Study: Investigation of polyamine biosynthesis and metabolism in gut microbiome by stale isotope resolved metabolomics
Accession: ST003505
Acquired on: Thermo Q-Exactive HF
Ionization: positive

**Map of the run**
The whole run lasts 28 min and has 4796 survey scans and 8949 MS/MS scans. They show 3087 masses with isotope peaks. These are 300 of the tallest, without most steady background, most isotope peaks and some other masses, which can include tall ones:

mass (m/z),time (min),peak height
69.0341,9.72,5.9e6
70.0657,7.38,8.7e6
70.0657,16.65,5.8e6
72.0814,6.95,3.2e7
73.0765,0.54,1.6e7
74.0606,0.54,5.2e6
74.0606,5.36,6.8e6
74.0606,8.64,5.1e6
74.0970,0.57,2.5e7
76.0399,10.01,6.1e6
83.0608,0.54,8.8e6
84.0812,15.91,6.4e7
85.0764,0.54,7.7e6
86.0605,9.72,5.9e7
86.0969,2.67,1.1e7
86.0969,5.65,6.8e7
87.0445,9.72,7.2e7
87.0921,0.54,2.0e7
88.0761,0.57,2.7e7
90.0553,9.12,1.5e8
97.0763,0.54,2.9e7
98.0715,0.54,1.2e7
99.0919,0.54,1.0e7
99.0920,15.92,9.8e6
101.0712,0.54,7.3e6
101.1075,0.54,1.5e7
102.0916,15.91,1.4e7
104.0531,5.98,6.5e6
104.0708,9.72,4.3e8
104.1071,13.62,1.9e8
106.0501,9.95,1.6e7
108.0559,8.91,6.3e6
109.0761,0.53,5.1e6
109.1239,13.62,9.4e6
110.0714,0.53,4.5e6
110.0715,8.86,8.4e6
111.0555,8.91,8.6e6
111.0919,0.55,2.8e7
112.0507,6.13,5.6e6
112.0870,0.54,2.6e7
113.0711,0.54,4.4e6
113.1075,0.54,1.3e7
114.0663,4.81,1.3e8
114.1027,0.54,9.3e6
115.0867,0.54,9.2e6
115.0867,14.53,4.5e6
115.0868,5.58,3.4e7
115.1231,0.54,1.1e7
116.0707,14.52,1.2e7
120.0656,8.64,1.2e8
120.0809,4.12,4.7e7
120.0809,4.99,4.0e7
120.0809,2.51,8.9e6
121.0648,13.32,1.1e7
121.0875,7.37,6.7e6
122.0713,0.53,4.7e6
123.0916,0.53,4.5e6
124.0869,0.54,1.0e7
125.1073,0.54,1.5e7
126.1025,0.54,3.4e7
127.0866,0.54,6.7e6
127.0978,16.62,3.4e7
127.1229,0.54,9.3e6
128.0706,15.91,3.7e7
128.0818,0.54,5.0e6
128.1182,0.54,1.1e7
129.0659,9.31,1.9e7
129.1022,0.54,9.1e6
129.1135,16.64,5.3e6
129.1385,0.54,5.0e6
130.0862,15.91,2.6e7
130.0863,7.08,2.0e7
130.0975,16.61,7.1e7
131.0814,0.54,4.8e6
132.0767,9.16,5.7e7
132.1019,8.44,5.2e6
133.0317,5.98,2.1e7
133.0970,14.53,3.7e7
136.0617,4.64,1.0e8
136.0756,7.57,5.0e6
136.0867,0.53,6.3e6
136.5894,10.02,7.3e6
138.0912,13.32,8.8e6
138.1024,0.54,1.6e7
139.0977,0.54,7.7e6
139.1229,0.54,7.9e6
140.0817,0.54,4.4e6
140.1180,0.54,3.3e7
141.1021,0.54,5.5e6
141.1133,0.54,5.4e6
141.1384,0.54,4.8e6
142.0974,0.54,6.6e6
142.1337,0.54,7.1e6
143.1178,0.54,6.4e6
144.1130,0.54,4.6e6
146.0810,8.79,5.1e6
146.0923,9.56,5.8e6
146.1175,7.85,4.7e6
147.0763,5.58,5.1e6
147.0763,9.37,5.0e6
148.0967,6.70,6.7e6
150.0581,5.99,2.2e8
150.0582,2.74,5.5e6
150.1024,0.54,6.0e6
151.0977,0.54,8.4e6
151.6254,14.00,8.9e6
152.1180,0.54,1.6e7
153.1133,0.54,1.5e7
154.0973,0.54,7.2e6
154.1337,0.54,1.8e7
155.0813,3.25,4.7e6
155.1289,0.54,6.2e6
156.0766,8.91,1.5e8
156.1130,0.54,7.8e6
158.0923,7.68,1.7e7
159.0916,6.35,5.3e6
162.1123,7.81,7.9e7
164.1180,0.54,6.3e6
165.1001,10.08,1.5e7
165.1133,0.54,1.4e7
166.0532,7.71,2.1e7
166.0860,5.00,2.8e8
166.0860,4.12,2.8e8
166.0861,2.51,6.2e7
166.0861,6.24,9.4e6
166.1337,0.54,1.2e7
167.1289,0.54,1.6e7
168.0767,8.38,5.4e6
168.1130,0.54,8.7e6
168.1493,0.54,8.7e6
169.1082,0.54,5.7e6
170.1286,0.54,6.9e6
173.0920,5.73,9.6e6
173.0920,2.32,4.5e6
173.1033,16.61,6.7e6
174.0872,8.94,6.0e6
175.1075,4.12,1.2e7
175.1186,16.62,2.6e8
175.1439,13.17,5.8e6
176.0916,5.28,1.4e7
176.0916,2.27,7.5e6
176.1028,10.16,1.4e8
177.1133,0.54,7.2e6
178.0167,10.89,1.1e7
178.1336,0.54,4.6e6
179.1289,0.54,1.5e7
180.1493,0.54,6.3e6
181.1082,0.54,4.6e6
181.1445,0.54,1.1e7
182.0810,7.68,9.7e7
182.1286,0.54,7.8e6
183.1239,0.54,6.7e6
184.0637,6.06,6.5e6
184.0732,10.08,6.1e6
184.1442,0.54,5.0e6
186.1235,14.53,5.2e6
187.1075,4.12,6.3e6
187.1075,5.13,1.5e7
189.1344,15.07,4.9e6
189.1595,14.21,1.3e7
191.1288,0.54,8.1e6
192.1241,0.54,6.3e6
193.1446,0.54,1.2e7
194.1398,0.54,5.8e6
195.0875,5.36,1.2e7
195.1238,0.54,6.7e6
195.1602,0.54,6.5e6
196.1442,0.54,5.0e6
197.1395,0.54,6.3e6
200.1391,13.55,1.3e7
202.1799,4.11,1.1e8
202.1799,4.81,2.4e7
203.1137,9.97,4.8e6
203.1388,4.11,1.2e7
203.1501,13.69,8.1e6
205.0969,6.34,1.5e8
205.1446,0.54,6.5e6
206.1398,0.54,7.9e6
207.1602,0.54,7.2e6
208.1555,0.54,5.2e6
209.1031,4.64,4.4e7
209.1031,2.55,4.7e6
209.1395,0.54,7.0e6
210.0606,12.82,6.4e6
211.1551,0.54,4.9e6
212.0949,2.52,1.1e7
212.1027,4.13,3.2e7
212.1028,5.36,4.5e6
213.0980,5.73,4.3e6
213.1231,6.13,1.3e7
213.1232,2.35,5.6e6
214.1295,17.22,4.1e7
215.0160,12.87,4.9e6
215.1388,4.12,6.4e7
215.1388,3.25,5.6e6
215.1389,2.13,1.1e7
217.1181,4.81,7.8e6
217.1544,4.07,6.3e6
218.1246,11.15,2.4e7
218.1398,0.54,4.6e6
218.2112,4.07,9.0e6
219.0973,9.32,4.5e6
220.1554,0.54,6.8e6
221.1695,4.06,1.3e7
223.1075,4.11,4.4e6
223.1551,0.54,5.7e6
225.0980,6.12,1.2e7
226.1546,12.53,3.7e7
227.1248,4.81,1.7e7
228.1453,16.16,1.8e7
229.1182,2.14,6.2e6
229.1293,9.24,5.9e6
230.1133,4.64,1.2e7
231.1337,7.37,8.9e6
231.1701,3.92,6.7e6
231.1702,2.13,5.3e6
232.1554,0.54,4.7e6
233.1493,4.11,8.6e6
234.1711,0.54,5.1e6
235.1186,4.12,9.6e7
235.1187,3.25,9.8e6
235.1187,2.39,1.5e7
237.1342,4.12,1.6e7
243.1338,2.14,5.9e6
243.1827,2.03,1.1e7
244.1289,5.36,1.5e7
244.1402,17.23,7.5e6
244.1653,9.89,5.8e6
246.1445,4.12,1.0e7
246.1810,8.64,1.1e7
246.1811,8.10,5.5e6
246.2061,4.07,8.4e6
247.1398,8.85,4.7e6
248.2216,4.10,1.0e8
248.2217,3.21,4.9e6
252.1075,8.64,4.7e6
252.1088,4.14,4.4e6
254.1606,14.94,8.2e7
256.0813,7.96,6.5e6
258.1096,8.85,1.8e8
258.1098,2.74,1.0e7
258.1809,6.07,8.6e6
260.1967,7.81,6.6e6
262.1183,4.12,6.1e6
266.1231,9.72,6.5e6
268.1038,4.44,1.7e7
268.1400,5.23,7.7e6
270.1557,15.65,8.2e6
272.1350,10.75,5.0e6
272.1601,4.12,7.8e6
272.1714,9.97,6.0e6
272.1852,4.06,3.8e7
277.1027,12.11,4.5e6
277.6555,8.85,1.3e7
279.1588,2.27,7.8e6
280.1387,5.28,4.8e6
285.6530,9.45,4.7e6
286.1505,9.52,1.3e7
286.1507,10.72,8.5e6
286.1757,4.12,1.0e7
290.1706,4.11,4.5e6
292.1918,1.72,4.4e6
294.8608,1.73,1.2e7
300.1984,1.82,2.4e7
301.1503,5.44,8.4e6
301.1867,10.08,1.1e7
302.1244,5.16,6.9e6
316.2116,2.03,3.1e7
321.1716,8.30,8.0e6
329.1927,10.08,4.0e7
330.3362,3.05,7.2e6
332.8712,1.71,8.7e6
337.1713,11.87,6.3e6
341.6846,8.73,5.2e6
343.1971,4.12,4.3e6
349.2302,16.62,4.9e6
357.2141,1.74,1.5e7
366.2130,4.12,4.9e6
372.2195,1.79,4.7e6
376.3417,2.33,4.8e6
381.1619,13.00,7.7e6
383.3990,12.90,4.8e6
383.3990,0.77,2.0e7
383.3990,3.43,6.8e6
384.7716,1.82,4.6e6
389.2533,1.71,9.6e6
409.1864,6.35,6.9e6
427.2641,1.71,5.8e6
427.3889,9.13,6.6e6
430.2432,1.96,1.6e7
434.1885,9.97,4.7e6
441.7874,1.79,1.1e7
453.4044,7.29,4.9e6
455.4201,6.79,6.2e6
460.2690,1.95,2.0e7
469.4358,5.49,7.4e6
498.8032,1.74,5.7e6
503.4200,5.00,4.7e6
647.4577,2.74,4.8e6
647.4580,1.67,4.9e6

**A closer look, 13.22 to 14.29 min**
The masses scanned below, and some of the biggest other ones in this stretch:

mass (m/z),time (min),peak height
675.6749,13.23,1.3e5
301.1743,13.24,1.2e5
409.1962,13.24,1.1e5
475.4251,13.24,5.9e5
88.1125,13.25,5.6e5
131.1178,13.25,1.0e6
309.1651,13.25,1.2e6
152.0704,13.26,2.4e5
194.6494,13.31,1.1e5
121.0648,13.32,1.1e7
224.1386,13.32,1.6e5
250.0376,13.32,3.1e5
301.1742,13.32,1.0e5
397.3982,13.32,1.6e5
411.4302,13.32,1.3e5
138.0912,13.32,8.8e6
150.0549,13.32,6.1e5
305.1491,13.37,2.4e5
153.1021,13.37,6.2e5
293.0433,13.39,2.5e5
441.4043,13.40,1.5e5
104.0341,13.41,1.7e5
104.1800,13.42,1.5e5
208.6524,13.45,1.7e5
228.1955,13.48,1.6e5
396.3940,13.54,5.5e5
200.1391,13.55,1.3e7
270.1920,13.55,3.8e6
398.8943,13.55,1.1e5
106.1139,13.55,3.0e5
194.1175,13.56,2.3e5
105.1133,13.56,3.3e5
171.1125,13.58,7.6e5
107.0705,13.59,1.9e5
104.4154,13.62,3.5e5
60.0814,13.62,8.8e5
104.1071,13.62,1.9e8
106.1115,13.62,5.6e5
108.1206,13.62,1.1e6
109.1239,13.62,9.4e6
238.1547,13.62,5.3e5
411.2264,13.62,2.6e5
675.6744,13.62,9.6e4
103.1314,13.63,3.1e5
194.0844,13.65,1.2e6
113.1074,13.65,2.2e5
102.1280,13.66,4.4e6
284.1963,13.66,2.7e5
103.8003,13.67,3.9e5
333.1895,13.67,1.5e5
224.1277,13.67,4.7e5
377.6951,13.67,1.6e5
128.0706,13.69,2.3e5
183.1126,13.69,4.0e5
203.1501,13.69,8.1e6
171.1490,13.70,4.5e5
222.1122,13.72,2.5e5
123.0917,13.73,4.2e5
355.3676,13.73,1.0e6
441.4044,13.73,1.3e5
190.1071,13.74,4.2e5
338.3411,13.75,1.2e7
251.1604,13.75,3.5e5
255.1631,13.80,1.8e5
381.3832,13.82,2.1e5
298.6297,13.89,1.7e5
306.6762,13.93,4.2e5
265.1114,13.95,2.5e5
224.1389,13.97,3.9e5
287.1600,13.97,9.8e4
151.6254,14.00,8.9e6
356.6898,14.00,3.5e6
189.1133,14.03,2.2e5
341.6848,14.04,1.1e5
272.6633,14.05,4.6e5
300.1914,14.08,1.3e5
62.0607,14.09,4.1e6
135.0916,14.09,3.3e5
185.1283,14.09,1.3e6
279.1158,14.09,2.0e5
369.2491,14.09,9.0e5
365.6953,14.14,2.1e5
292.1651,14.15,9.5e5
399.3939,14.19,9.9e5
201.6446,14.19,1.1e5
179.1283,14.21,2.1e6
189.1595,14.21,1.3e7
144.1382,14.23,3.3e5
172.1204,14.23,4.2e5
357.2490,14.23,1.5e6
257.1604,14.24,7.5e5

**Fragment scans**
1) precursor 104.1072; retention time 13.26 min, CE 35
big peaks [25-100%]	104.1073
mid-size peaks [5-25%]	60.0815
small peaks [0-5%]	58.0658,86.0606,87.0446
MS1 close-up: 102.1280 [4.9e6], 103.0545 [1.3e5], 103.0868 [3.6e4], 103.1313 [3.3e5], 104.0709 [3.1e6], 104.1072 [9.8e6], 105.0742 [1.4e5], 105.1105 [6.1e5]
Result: C5H14NO, seen as [M]+; assigned to Choline, C[N+](C)(C)CCO. (p = 0.92). Class: Organonitrogen compounds.
Annotated peaks:
m/z 58.0658 C3H8N+ dimethyliminium
m/z 60.0815 C3H10N+ protonated trimethylamine
m/z 104.1073 precursor
Chance of each structure for C5H14NO [M]+:
Choline, C[N+](C)(C)CCO, p=92%
not listed, p=8%

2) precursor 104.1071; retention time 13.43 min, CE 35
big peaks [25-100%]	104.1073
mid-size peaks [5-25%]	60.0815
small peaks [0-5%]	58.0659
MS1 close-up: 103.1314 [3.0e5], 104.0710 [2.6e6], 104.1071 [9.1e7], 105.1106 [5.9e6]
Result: C5H14NO, seen as [M]+; assigned to Choline, C[N+](C)(C)CCO. (p = 0.93). Class: Organonitrogen compounds.
Annotated peaks:
m/z 58.0659 C3H8N+ dimethyliminium
m/z 60.0815 C3H10N+ protonated trimethylamine
m/z 104.1073 precursor
Chance of each structure for C5H14NO [M]+:
Choline, C[N+](C)(C)CCO, p=93%
not listed, p=7%

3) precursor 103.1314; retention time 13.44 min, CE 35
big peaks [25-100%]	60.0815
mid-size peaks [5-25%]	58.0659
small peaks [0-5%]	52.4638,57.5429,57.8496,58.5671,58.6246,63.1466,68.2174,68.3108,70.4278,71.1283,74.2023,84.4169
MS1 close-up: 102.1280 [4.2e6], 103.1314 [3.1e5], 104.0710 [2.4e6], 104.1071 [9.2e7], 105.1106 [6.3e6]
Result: [M+H]+ of C6H15N; best candidate, uncertain: Triethylamine, CCN(CC)CC. What was isolated is the M+1 isotope of that ion. (p = 0.51)

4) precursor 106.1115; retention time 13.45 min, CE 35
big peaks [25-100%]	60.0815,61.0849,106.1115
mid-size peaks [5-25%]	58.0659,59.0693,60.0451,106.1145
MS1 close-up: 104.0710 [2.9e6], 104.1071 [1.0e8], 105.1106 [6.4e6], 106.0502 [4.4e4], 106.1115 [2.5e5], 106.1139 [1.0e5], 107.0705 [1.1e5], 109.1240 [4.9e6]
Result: Small ions: 60.0815 C3H10N+.

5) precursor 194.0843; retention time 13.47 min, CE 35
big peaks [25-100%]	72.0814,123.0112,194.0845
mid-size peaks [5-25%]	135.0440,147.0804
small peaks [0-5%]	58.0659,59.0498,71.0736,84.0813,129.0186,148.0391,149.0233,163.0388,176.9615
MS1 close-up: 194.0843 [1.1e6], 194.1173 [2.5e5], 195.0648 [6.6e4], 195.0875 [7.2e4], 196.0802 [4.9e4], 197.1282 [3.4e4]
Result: Tentative composition C7H16NO3S+. (p = 0.77).
Annotated peaks:
m/z 58.0659 C3H8N+ (loss of C4H8O3S)
m/z 72.0814 C4H10N+ (loss of C3H6O3S)
m/z 84.0813 C5H10N+ (loss of C2H6O3S)
m/z 123.0112 C3H7O3S+ (loss of C4H9N)
m/z 194.0845 precursor

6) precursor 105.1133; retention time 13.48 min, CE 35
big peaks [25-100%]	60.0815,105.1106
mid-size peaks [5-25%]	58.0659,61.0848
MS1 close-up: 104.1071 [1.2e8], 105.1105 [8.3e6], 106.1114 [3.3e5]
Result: Tentative composition C3H13N4+.

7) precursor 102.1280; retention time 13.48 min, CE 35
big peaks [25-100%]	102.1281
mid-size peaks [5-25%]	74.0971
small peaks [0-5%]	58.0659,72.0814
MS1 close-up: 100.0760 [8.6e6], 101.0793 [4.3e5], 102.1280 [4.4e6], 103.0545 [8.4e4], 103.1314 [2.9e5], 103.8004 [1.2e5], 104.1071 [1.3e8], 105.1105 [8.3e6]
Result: [M+H]+ of C6H15N; best candidate, uncertain: Triethylamine, CCN(CC)CC. (p = 0.55). Class: Organonitrogen compounds.
Annotated peaks:
m/z 58.0659 C3H8N+ (loss of C3H8)
m/z 72.0814 C4H10N+ (loss of C2H6)
m/z 74.0971 C4H12N+ (loss of C2H4)
m/z 102.1281 precursor
Chance of each structure for C6H15N [M+H]+:
Triethylamine, CCN(CC)CC, p=55%
not listed, p=45%

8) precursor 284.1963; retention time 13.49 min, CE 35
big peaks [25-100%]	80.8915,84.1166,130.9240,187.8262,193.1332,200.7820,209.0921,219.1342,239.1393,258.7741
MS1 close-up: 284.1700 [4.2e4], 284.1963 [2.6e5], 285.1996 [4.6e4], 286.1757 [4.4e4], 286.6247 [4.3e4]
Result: Tentative composition C14H26N3O3+. A better scan would help confirm this. Some main peaks are unassigned, so the spectrum may be mixed.

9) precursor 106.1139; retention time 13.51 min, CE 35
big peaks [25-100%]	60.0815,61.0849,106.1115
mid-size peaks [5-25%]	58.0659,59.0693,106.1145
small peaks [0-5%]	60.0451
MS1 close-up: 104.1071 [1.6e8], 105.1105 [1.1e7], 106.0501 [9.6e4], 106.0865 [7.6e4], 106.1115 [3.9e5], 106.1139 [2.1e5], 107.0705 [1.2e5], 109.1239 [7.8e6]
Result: Unassigned. The spectrum may be mixed.

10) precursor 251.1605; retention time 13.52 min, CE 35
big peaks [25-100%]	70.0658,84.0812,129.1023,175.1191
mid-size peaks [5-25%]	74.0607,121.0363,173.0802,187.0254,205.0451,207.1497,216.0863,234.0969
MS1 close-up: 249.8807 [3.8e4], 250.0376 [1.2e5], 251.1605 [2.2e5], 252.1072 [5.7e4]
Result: Small ions: 129.1023 C6H13N2O+, 84.0812 C5H10N+, 74.0607 C3H8NO+, 70.0658 C4H8N+.

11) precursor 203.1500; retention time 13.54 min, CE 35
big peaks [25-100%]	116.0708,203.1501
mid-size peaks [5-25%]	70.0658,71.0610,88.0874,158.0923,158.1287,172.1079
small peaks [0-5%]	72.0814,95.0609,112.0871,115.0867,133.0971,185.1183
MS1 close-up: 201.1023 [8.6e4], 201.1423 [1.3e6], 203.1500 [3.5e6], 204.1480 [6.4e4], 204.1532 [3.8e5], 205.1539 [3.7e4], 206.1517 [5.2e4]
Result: [M+H]+ of C8H18N4O2; best candidate, uncertain: Symmetric dimethylarginine, CN=C(NC)NCCCC(N)C(=O)O. (p = 0.53). Class: Carboxylic acids and derivatives.
Annotated peaks:
m/z 70.0658 C4H8N+ (loss of C4H11N3O2)
m/z 71.0610 C3H7N2+ (loss of C5H12N2O2)
m/z 72.0814 C4H10N+ (loss of C4H9N3O2)
m/z 88.0874 C3H10N3+ (loss of C5H9NO2)
m/z 115.0867 C5H11N2O+ (loss of C3H8N2O)
m/z 116.0708 C5H10NO2+ (loss of C3H9N3)
m/z 133.0971 C5H13N2O2+ (loss of C3H6N2)
m/z 158.0923 C6H12N3O2+ (loss of C2H7N)
m/z 158.1287 C7H16N3O+ (loss of CH3NO)
m/z 172.1079 C7H14N3O2+ (loss of CH5N)
m/z 203.1501 precursor
Chance of each structure for C8H18N4O2 [M+H]+:
Symmetric dimethylarginine, CN=C(NC)NCCCC(N)C(=O)O, p=53%
N,N-dimethylarginine, [H]N=C(NCCCC(N)C(=O)O)N(C)C, p=12%
not listed, p=35%

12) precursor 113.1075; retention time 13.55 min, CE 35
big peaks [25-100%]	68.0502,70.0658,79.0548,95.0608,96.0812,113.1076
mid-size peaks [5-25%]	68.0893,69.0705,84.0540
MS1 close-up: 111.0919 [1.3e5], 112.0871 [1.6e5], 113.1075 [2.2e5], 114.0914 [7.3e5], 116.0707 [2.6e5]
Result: Likely formula C6H12N2 ([M+H]+, ion C6H13N2+). (p = 0.87).
Annotated peaks:
m/z 68.0502 C4H6N+ (loss of C2H7N)
m/z 69.0705 C5H9+ (loss of CH4N2)
m/z 70.0658 C4H8N+ (loss of C2H5N)
m/z 96.0812 C6H10N+ (loss of NH3)
m/z 113.1076 precursor

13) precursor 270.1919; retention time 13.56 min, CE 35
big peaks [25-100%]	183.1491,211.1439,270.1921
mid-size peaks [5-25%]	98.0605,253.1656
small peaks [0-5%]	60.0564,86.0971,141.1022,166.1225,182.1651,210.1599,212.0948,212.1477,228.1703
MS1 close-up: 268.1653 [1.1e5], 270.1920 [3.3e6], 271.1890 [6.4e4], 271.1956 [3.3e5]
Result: [M+H]+ of C12H23N5O2; a weak lead is cyclo(L-Leu-Arg), CC(C)CC1NC(=O)C(CCCNC(=N)N)NC1=O or something close to it. (p = 0.51). Class: Carboxylic acids and derivatives.
Annotated peaks:
m/z 98.0605 C5H8NO+ (loss of C7H16N4O)
m/z 183.1491 C10H19N2O+ (loss of C2H5N3O)
m/z 211.1439 C11H19N2O2+ (loss of CH5N3)
m/z 253.1656 C12H21N4O2+ (loss of NH3)
m/z 270.1921 precursor
Chance of each structure for C12H23N5O2 [M+H]+:
cyclo(L-Leu-Arg), CC(C)CC1NC(=O)C(CCCNC(=N)N)NC1=O, p=36%
CCC(C)C1NC(=O)C(CCCNC(=N)N)NC1=O (in silico), p=8%
not listed, p=56%

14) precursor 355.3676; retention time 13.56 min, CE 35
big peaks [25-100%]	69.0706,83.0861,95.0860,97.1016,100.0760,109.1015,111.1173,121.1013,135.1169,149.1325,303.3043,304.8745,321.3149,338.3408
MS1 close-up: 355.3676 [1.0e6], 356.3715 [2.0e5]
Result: Composition C22H47N2O+; not identified further. (p = 0.98).
Annotated peaks:
m/z 69.0706 C5H9+
m/z 83.0861 C6H11+
m/z 95.0860 C7H11+
m/z 97.1016 C7H13+
m/z 100.0760 C5H10NO+
m/z 109.1015 C8H13+
m/z 111.1173 C8H15+
m/z 121.1013 C9H13+
m/z 135.1169 C10H15+
m/z 149.1325 C11H17+

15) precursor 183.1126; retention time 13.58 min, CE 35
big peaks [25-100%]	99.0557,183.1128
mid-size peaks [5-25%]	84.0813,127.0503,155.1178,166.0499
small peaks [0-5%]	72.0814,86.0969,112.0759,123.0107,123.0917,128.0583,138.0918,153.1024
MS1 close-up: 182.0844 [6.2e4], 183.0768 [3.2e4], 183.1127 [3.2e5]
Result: Composition C9H15N2O2+; not identified further. (p = 0.96).
Annotated peaks:
m/z 72.0814 C4H10N+ (loss of C5H5NO2)
m/z 84.0813 C5H10N+ (loss of C4H5NO2)
m/z 86.0969 C5H12N+ (loss of C4H3NO2)
m/z 99.0557 C4H7N2O+ (loss of C5H8O)
m/z 112.0759 C6H10NO+ (loss of C3H5NO)
m/z 123.0917 C7H11N2+ (loss of C2H4O2)
m/z 127.0503 C5H7N2O2+ (loss of C4H8)
m/z 138.0918 C8H12NO+ (loss of CH3NO)
m/z 153.1024 C8H13N2O+ (loss of CH2O)
m/z 155.1178 C8H15N2O+ (loss of CO)
m/z 183.1128 precursor

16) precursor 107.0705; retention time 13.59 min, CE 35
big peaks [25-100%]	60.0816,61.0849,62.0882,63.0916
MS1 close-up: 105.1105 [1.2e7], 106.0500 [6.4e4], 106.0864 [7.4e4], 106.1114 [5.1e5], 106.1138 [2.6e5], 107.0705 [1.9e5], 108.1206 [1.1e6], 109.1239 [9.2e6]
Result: Tentative composition C4H11O3+. Possibly formed in the source.

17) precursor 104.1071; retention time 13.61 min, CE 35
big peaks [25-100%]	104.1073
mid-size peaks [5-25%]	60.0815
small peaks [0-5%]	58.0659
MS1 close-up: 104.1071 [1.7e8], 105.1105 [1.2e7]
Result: Tentative composition C5H14NO+. (p = 0.70).
Annotated peaks:
m/z 58.0659 C3H8N+ (loss of C2H6O)
m/z 60.0815 C3H10N+ (loss of C2H4O)
m/z 104.1073 precursor

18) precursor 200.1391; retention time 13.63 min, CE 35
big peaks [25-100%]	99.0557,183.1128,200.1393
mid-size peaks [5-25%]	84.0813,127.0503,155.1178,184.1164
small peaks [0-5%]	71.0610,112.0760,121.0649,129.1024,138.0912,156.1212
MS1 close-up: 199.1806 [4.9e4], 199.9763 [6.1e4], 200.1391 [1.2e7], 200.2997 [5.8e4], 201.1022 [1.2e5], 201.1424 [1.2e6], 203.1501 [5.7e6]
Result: Composition C9H18N3O2+; not identified further. (p = 0.99). Class: Carboxylic acids and derivatives.
Annotated peaks:
m/z 84.0813 C5H10N+ (loss of C4H8N2O2)
m/z 99.0557 C4H7N2O+ (loss of C5H11NO)
m/z 127.0503 C5H7N2O2+ (loss of C4H11N)
m/z 155.1178 C8H15N2O+ (loss of CH3NO)
m/z 183.1128 C9H15N2O2+ (loss of NH3)
m/z 200.1393 precursor
Chance of each structure for C9H17N3O2 [M+H]+:
3-(4-aminobutyl)-6-methylpiperazine-2,5-dione, CC1NC(=O)C(CCCCN)NC1=O, p=27%
not listed, p=73%

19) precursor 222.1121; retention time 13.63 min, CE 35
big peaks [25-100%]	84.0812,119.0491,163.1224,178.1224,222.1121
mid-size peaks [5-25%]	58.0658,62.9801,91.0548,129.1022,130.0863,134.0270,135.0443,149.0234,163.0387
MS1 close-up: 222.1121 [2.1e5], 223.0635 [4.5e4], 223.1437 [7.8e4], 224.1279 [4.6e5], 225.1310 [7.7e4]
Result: Composition C12H16NO3+; not identified further. (p = 0.99).
Annotated peaks:
m/z 58.0658 C3H8N+ (loss of C9H8O3)
m/z 84.0812 C5H10N+ (loss of C7H6O3)
m/z 91.0548 C7H7+ (loss of C5H9NO3)
m/z 119.0491 C8H7O+ (loss of C4H9NO2)
m/z 130.0863 C6H12NO2+ (loss of C6H4O)
m/z 135.0443 C8H7O2+ (loss of C4H9NO)
m/z 149.0234 C8H5O3+ (loss of C4H11N)
m/z 163.0387 C9H7O3+ (loss of C3H9N)
m/z 178.1224 C11H16NO+ (loss of CO2)
m/z 222.1121 precursor

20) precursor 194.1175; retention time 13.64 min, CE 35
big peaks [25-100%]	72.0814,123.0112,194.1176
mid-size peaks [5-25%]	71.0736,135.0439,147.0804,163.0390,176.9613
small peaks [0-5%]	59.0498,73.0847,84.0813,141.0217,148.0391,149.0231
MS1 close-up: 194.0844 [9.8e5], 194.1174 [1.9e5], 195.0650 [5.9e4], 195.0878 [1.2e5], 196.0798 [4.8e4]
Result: Composition C11H16NO2+; not identified further. (p = 1.00).
Annotated peaks:
m/z 72.0814 C4H10N+ (loss of C7H6O2)
m/z 84.0813 C5H10N+ (loss of C6H6O2)
m/z 135.0439 C8H7O2+ (loss of C3H9N)
m/z 147.0804 C10H11O+ (loss of CH5NO)
m/z 194.1176 precursor

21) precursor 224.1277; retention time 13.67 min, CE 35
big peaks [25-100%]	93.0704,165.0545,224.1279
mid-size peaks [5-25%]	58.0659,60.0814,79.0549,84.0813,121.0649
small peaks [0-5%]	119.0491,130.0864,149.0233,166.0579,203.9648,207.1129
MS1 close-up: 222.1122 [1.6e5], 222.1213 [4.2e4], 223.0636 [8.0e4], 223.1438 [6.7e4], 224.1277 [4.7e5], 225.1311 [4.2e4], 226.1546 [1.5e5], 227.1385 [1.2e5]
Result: Composition C12H18NO3+; not identified further. (p = 1.00).
Annotated peaks:
m/z 58.0659 C3H8N+ (loss of C9H10O3)
m/z 60.0814 C3H10N+ (loss of C9H8O3)
m/z 79.0549 C6H7+ (loss of C6H11NO3)
m/z 84.0813 C5H10N+ (loss of C7H8O3)
m/z 93.0704 C7H9+ (loss of C5H9NO3)
m/z 119.0491 C8H7O+ (loss of C4H11NO2)
m/z 121.0649 C8H9O+ (loss of C4H9NO2)
m/z 130.0864 C6H12NO2+ (loss of C6H6O)
m/z 165.0545 C9H9O3+ (loss of C3H9N)
m/z 224.1279 precursor

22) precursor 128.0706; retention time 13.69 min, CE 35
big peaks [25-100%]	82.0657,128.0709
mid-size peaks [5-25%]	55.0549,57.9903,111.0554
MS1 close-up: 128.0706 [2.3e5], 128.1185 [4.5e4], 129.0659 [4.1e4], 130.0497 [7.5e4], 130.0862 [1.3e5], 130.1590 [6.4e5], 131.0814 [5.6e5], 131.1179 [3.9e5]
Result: Composition C6H10NO2+; not identified further. (p = 1.00).
Annotated peaks:
m/z 55.0549 C4H7+ (loss of C2H3NO2)
m/z 82.0657 C5H8N+ (loss of CH2O2)
m/z 128.0709 precursor
Chance of each structure:
O=C(O)C1=NCCCC1 as [M+H]+, p=15%
Isoguvacine, O=C(O)C1=CCNCC1 as [M+H]+, p=7%
O=C(O)C1CCC(O)CN1 as [M+H-H2O]+, p=4%
4-Methylene-proline, C=C1CNC(C(=O)O)C1 as [M+H]+, p=4%
not listed, p=70%

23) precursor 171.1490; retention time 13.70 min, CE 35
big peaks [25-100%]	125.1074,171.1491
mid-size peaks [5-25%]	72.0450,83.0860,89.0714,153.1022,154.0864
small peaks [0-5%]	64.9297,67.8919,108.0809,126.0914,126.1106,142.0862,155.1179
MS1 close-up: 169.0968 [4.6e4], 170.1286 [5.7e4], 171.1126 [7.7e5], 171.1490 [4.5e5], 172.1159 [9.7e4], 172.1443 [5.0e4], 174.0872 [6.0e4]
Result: Likely formula C9H18N2O ([M+H]+, ion C9H19N2O+). (p = 0.80) The spectrum may be mixed.
Annotated peaks:
m/z 72.0450 C3H6NO+ (loss of C6H13N)
m/z 83.0860 C6H11+ (loss of C3H8N2O)
m/z 89.0714 C3H9N2O+ (loss of C6H10)
m/z 125.1074 C7H13N2+ (loss of C2H6O)
m/z 126.0914 C7H12NO+ (loss of C2H7N)
m/z 171.1491 precursor

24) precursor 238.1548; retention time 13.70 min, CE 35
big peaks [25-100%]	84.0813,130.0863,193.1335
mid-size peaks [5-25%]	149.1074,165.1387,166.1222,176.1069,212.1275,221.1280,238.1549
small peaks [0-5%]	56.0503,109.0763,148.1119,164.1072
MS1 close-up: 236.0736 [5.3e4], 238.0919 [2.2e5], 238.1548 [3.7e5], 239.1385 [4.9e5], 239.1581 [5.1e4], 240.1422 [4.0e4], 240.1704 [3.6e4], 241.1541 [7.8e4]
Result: Likely formula C12H19N3O2 ([M+H]+, ion C12H20N3O2+). (p = 0.87). Class: Carboxylic acids and derivatives.
Annotated peaks:
m/z 84.0813 C5H10N+ (loss of C7H10N2O2)
m/z 109.0763 C6H9N2+ (loss of C6H11NO2)
m/z 130.0863 C6H12NO2+ (loss of C6H8N2)
m/z 148.1119 C10H14N+ (loss of C2H6N2O2)
m/z 149.1074 C9H13N2+ (loss of C3H7NO2)
m/z 165.1387 C10H17N2+ (loss of C2H3NO2)
m/z 166.1222 C10H16NO+ (loss of C2H4N2O)
m/z 176.1069 C11H14NO+ (loss of CH6N2O)
m/z 193.1335 C11H17N2O+ (loss of CH3NO)
m/z 221.1280 C12H17N2O2+ (loss of NH3)
m/z 238.1549 precursor
Chance of each structure for C12H19N3O2 [M+H]+:
2-amino-6-(pyridin-2-ylmethylamino)hexanoic acid, NC(CCCCNCc1ccccn1)C(=O)O, p=45%
1H-azepin-2-yl (2S)-2,6-diaminohexanoate, NCCCCC(N)C(=O)OC1=CC=CC=CN1, p=9%
2-amino-6-(pyridin-3-ylmethylamino)hexanoic acid, NC(CCCCNCc1cccnc1)C(=O)O, p=8%
2-amino-6-(4-aminoanilino)hexanoic acid, Nc1ccc(NCCCCC(N)C(=O)O)cc1, p=7%
not listed, p=31%

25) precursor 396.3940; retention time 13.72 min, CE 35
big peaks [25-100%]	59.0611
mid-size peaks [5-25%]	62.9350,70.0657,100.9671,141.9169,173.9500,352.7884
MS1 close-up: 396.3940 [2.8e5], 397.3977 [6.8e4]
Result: Composition C24H50N3O+; not identified further. This ion alone may not settle the call. (p = 0.95).
Annotated peaks:
m/z 59.0611 C2H7N2+
m/z 70.0657 C4H8N+

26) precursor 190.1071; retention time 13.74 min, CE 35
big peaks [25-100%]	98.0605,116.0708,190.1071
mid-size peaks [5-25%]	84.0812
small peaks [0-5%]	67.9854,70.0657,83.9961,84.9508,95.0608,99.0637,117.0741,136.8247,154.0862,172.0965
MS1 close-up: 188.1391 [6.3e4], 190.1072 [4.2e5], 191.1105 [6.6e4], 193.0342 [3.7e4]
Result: Composition C8H16NO4+; not identified further. (p = 1.00). Class: Carboxylic acids and derivatives.
Annotated peaks:
m/z 84.0812 C5H10N+ (loss of C3H6O4)
m/z 98.0605 C5H8NO+ (loss of C3H8O3)
m/z 116.0708 C5H10NO2+ (loss of C3H6O2)
m/z 190.1071 precursor

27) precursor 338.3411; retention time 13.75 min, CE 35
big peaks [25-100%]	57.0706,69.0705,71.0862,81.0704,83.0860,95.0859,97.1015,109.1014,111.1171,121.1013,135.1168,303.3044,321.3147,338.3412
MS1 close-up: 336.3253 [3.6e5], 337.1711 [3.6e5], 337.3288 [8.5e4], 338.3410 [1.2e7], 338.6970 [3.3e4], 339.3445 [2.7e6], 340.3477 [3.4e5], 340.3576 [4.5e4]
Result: Composition C22H44NO+; not identified further. (p = 1.00). Class: Fatty Acyls.
Annotated peaks:
m/z 57.0706 C4H9+
m/z 69.0705 C5H9+
m/z 71.0862 C5H11+
m/z 81.0704 C6H9+
m/z 83.0860 C6H11+
m/z 95.0859 C7H11+
m/z 97.1015 C7H13+
m/z 109.1014 C8H13+
m/z 111.1171 C8H15+
m/z 121.1013 C9H13+
m/z 135.1168 C10H15+
m/z 303.3044 C22H39+ (loss of H2O + NH3)
m/z 321.3147 C22H41O+ (loss of NH3)
m/z 338.3412 precursor

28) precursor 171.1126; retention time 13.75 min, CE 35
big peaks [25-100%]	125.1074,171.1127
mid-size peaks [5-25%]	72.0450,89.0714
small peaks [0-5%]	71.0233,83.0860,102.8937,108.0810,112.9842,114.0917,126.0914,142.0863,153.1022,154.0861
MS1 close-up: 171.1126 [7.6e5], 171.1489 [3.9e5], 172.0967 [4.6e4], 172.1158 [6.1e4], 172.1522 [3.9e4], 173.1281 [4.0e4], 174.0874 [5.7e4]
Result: Composition C8H15N2O2+; not identified further. (p = 0.99).
Annotated peaks:
m/z 72.0450 C3H6NO+ (loss of C5H9NO)
m/z 83.0860 C6H11+ (loss of C2H4N2O2)
m/z 89.0714 C3H9N2O+ (loss of C5H6O)
m/z 125.1074 C7H13N2+ (loss of CH2O2)
m/z 126.0914 C7H12NO+ (loss of CH3NO)
m/z 153.1022 C8H13N2O+ (loss of H2O)
m/z 154.0861 C8H12NO2+ (loss of NH3)
m/z 171.1127 precursor

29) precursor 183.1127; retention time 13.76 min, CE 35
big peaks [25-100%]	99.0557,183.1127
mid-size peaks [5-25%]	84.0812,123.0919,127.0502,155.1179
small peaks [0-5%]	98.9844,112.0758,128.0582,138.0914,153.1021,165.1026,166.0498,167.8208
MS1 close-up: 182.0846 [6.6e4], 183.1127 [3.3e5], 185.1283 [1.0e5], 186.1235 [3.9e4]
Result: Composition C9H15N2O2+; not identified further. (p = 0.96).
Annotated peaks:
m/z 84.0812 C5H10N+ (loss of C4H5NO2)
m/z 99.0557 C4H7N2O+ (loss of C5H8O)
m/z 112.0758 C6H10NO+ (loss of C3H5NO)
m/z 123.0919 C7H11N2+ (loss of C2H4O2)
m/z 127.0502 C5H7N2O2+ (loss of C4H8)
m/z 138.0914 C8H12NO+ (loss of CH3NO)
m/z 153.1021 C8H13N2O+ (loss of CH2O)
m/z 155.1179 C8H15N2O+ (loss of CO)
m/z 165.1026 C9H13N2O+ (loss of H2O)
m/z 183.1127 precursor

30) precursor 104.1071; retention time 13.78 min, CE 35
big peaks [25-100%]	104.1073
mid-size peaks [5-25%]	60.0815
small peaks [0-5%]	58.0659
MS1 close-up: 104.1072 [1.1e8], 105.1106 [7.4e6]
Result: C5H14NO, seen as [M]+; assigned to Choline, C[N+](C)(C)CCO. (p = 0.93). Class: Organonitrogen compounds.
Annotated peaks:
m/z 58.0659 C3H8N+ dimethyliminium
m/z 60.0815 C3H10N+ protonated trimethylamine
m/z 104.1073 precursor
Chance of each structure for C5H14NO [M]+:
Choline, C[N+](C)(C)CCO, p=93%
not listed, p=7%

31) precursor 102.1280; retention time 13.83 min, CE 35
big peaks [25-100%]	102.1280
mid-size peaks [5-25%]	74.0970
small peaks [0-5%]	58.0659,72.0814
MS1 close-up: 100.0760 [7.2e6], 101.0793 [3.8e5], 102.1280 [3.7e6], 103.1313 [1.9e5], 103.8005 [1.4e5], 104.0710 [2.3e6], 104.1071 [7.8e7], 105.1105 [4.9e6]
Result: [M+H]+ of C6H15N; best candidate, uncertain: Triethylamine, CCN(CC)CC. (p = 0.55).
Annotated peaks:
m/z 58.0659 C3H8N+ (loss of C3H8)
m/z 72.0814 C4H10N+ (loss of C2H6)
m/z 74.0970 C4H12N+ (loss of C2H4)
m/z 102.1280 precursor
Chance of each structure for C6H15N [M+H]+:
Triethylamine, CCN(CC)CC, p=55%
not listed, p=45%

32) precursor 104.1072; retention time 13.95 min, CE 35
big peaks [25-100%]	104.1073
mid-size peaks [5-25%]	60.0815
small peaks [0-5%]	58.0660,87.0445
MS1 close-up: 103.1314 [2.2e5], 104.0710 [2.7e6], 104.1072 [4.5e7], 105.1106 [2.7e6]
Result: C5H14NO, seen as [M]+; assigned to Choline, C[N+](C)(C)CCO. (p = 0.93).
Annotated peaks:
m/z 58.0660 C3H8N+ dimethyliminium
m/z 60.0815 C3H10N+ protonated trimethylamine
m/z 104.1073 precursor
Chance of each structure for C5H14NO [M]+:
Choline, C[N+](C)(C)CCO, p=93%
not listed, p=7%

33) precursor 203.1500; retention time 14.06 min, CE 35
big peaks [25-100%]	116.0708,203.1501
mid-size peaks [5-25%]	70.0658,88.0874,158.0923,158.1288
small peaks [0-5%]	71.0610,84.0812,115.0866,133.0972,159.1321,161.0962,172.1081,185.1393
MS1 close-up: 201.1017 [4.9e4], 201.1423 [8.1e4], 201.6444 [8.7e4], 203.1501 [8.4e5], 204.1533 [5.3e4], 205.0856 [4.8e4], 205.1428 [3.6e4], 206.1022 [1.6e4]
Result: [M+H]+ of C8H18N4O2; best candidate, uncertain: Symmetric dimethylarginine, CN=C(NC)NCCCC(N)C(=O)O. (p = 0.53).
Annotated peaks:
m/z 70.0658 C4H8N+ (loss of C4H11N3O2)
m/z 71.0610 C3H7N2+ (loss of C5H12N2O2)
m/z 84.0812 C5H10N+ (loss of C3H9N3O2)
m/z 88.0874 C3H10N3+ (loss of C5H9NO2)
m/z 115.0866 C5H11N2O+ (loss of C3H8N2O)
m/z 116.0708 C5H10NO2+ (loss of C3H9N3)
m/z 133.0972 C5H13N2O2+ (loss of C3H6N2)
m/z 158.0923 C6H12N3O2+ (loss of C2H7N)
m/z 158.1288 C7H16N3O+ (loss of CH3NO)
m/z 172.1081 C7H14N3O2+ (loss of CH5N)
m/z 185.1393 C8H17N4O+ (loss of H2O)
m/z 203.1501 precursor
Chance of each structure for C8H18N4O2 [M+H]+:
Symmetric dimethylarginine, CN=C(NC)NCCCC(N)C(=O)O, p=53%
N,N-dimethylarginine, [H]N=C(NCCCC(N)C(=O)O)N(C)C, p=12%
not listed, p=35%

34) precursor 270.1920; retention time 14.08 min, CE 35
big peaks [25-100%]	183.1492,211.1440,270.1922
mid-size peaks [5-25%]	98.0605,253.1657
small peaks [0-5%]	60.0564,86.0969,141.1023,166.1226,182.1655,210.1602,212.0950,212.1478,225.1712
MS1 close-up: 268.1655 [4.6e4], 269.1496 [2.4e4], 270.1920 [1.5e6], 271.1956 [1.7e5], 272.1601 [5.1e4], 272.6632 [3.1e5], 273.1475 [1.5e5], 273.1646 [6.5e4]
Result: [M+H]+ of C12H23N5O2; a weak lead is cyclo(L-Leu-Arg), CC(C)CC1NC(=O)C(CCCNC(=N)N)NC1=O or something close to it. (p = 0.51). Class: Carboxylic acids and derivatives.
Annotated peaks:
m/z 98.0605 C5H8NO+ (loss of C7H16N4O)
m/z 183.1492 C10H19N2O+ (loss of C2H5N3O)
m/z 211.1440 C11H19N2O2+ (loss of CH5N3)
m/z 253.1657 C12H21N4O2+ (loss of NH3)
m/z 270.1922 precursor
Chance of each structure for C12H23N5O2 [M+H]+:
cyclo(L-Leu-Arg), CC(C)CC1NC(=O)C(CCCNC(=N)N)NC1=O, p=36%
CCC(C)C1NC(=O)C(CCCNC(=N)N)NC1=O (in silico), p=8%
not listed, p=56%

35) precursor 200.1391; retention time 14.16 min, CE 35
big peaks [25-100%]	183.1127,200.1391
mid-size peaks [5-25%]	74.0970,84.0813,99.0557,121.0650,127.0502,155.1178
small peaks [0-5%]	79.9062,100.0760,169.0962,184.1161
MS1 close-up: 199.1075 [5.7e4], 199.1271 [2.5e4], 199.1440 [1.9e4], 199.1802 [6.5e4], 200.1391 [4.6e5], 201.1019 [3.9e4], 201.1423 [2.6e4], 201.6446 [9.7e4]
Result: Composition C9H18N3O2+; not identified further. (p = 1.00).
Annotated peaks:
m/z 74.0970 C4H12N+ (loss of C5H6N2O2)
m/z 84.0813 C5H10N+ (loss of C4H8N2O2)
m/z 99.0557 C4H7N2O+ (loss of C5H11NO)
m/z 121.0650 C8H9O+
m/z 127.0502 C5H7N2O2+ (loss of C4H11N)
m/z 155.1178 C8H15N2O+ (loss of CH3NO)
m/z 183.1127 C9H15N2O2+ (loss of NH3)
m/z 200.1391 precursor
Chance of each structure for C9H17N3O2 [M+H]+:
3-(4-aminobutyl)-6-methylpiperazine-2,5-dione, CC1NC(=O)C(CCCCN)NC1=O, p=42%
not listed, p=58%

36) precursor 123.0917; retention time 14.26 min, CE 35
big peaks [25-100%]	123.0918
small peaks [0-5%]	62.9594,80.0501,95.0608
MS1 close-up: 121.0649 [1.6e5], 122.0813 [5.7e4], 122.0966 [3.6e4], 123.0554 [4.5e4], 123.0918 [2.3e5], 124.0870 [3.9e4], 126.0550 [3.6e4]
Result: Likely formula C7H10N2 ([M+H]+, ion C7H11N2+). (p = 0.92).
Annotated peaks:
m/z 80.0501 C5H6N+ (loss of C2H5N)
m/z 95.0608 C5H7N2+ (loss of C2H4)
m/z 123.0918 precursor
Chance of each structure for C7H10N2 [M+H]+:
2-ethyl-5-methylpyrazine, CCc1cnc(C)cn1, p=21%
1-ethyl-1,3-diazepine, CCN1C=CC=CN=C1, p=13%
7,8-dihydro-3H-pyrazolo[1,2-a]pyridazine, C1=CN2CC=CN2CC1, p=3%
not listed, p=63%

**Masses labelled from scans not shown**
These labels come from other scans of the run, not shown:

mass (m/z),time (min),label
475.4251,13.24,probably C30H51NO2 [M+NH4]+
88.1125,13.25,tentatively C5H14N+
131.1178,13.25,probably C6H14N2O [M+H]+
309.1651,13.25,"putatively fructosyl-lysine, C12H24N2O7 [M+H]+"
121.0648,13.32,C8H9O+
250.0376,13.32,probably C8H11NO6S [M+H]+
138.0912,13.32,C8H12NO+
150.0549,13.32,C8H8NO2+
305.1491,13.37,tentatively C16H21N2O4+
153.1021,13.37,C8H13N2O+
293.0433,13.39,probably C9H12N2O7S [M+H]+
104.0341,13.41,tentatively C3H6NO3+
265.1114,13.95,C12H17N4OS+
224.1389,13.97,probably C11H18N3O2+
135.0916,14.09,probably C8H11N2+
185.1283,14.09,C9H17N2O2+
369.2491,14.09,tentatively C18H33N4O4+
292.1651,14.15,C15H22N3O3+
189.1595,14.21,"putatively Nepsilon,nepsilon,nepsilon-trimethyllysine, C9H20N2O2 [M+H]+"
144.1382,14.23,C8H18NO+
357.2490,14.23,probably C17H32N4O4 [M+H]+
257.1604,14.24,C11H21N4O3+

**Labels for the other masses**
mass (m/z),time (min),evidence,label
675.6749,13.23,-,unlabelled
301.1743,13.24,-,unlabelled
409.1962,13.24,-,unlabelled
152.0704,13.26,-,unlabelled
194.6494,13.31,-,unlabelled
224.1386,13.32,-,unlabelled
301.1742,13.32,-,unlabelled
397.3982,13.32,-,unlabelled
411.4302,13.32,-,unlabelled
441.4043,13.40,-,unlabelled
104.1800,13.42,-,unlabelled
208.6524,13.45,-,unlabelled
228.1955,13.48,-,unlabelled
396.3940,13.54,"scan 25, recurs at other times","probably C24H50N3O+ (perhaps background, or a peak's tail)"
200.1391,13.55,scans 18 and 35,C9H18N3O2+
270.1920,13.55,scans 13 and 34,"tentatively cyclo(L-Leu-Arg) or an isomer, C12H23N5O2 [M+H]+"
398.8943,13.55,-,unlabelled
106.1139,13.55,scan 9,unlabelled
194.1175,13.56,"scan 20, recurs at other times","C11H16NO2+ (perhaps background, or a peak's tail)"
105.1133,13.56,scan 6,tentatively C3H13N4+
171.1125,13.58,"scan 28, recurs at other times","C8H15N2O2+ (perhaps background, or a peak's tail)"
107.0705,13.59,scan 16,tentatively C4H11O3+
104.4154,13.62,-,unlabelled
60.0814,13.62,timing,probably an in-source fragment of the molecule that gives 104.1071 (Choline)
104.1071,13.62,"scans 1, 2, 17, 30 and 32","Choline, C5H14NO [M]+"
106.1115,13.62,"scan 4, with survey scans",probably an isotope peak of 104.1071
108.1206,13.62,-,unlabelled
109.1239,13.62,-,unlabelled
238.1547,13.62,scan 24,probably C12H19N3O2 [M+H]+
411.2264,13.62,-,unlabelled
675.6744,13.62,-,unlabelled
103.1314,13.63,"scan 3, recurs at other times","perhaps an isotope peak of C6H16N+ (perhaps background, or a peak's tail)"
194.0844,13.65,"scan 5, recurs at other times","tentatively C7H16NO3S+ (perhaps background, or a peak's tail)"
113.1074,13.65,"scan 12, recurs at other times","probably C6H12N2 [M+H]+ (perhaps background, or a peak's tail)"
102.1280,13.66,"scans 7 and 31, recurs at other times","tentatively Triethylamine, C6H15N [M+H]+, usually a lab contaminant (perhaps background, or a peak's tail)"
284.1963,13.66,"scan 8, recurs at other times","tentatively C14H26N3O3+ (the spectrum may be mixed) (perhaps background, or a peak's tail)"
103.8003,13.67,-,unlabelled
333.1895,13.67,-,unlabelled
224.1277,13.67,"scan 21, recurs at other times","C12H18NO3+ (perhaps background, or a peak's tail)"
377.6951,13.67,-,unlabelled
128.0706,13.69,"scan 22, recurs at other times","C6H10NO2+ (perhaps background, or a peak's tail)"
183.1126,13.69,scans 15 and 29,C9H15N2O2+
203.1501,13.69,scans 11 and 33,"tentatively Symmetric dimethylarginine, C8H18N4O2 [M+H]+"
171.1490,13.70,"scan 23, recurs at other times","probably C9H18N2O [M+H]+ (the spectrum may be mixed) (perhaps background, or a peak's tail)"
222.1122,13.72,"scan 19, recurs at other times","C12H16NO3+ (perhaps background, or a peak's tail)"
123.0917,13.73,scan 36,probably C7H10N2 [M+H]+
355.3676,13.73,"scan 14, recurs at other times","C22H47N2O+ (perhaps background, or a peak's tail)"
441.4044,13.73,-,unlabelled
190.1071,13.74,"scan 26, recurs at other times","C8H16NO4+ (perhaps background, or a peak's tail)"
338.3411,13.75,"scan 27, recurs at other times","C22H44NO+ (perhaps background, or a peak's tail)"
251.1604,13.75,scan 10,unlabelled
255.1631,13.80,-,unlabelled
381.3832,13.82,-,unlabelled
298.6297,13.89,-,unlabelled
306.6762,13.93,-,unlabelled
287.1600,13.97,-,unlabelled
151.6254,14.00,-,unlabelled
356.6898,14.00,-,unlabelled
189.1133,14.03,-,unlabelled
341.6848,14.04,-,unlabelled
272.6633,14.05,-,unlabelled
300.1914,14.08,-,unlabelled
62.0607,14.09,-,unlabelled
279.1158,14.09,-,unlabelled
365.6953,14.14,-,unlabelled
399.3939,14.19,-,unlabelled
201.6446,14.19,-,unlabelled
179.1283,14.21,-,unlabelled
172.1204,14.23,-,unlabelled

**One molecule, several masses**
- At 13.62 min, 2 masses probably come from one molecule, Choline (C5H14NO): 104.1071 [M]+ and 60.0814 fragment.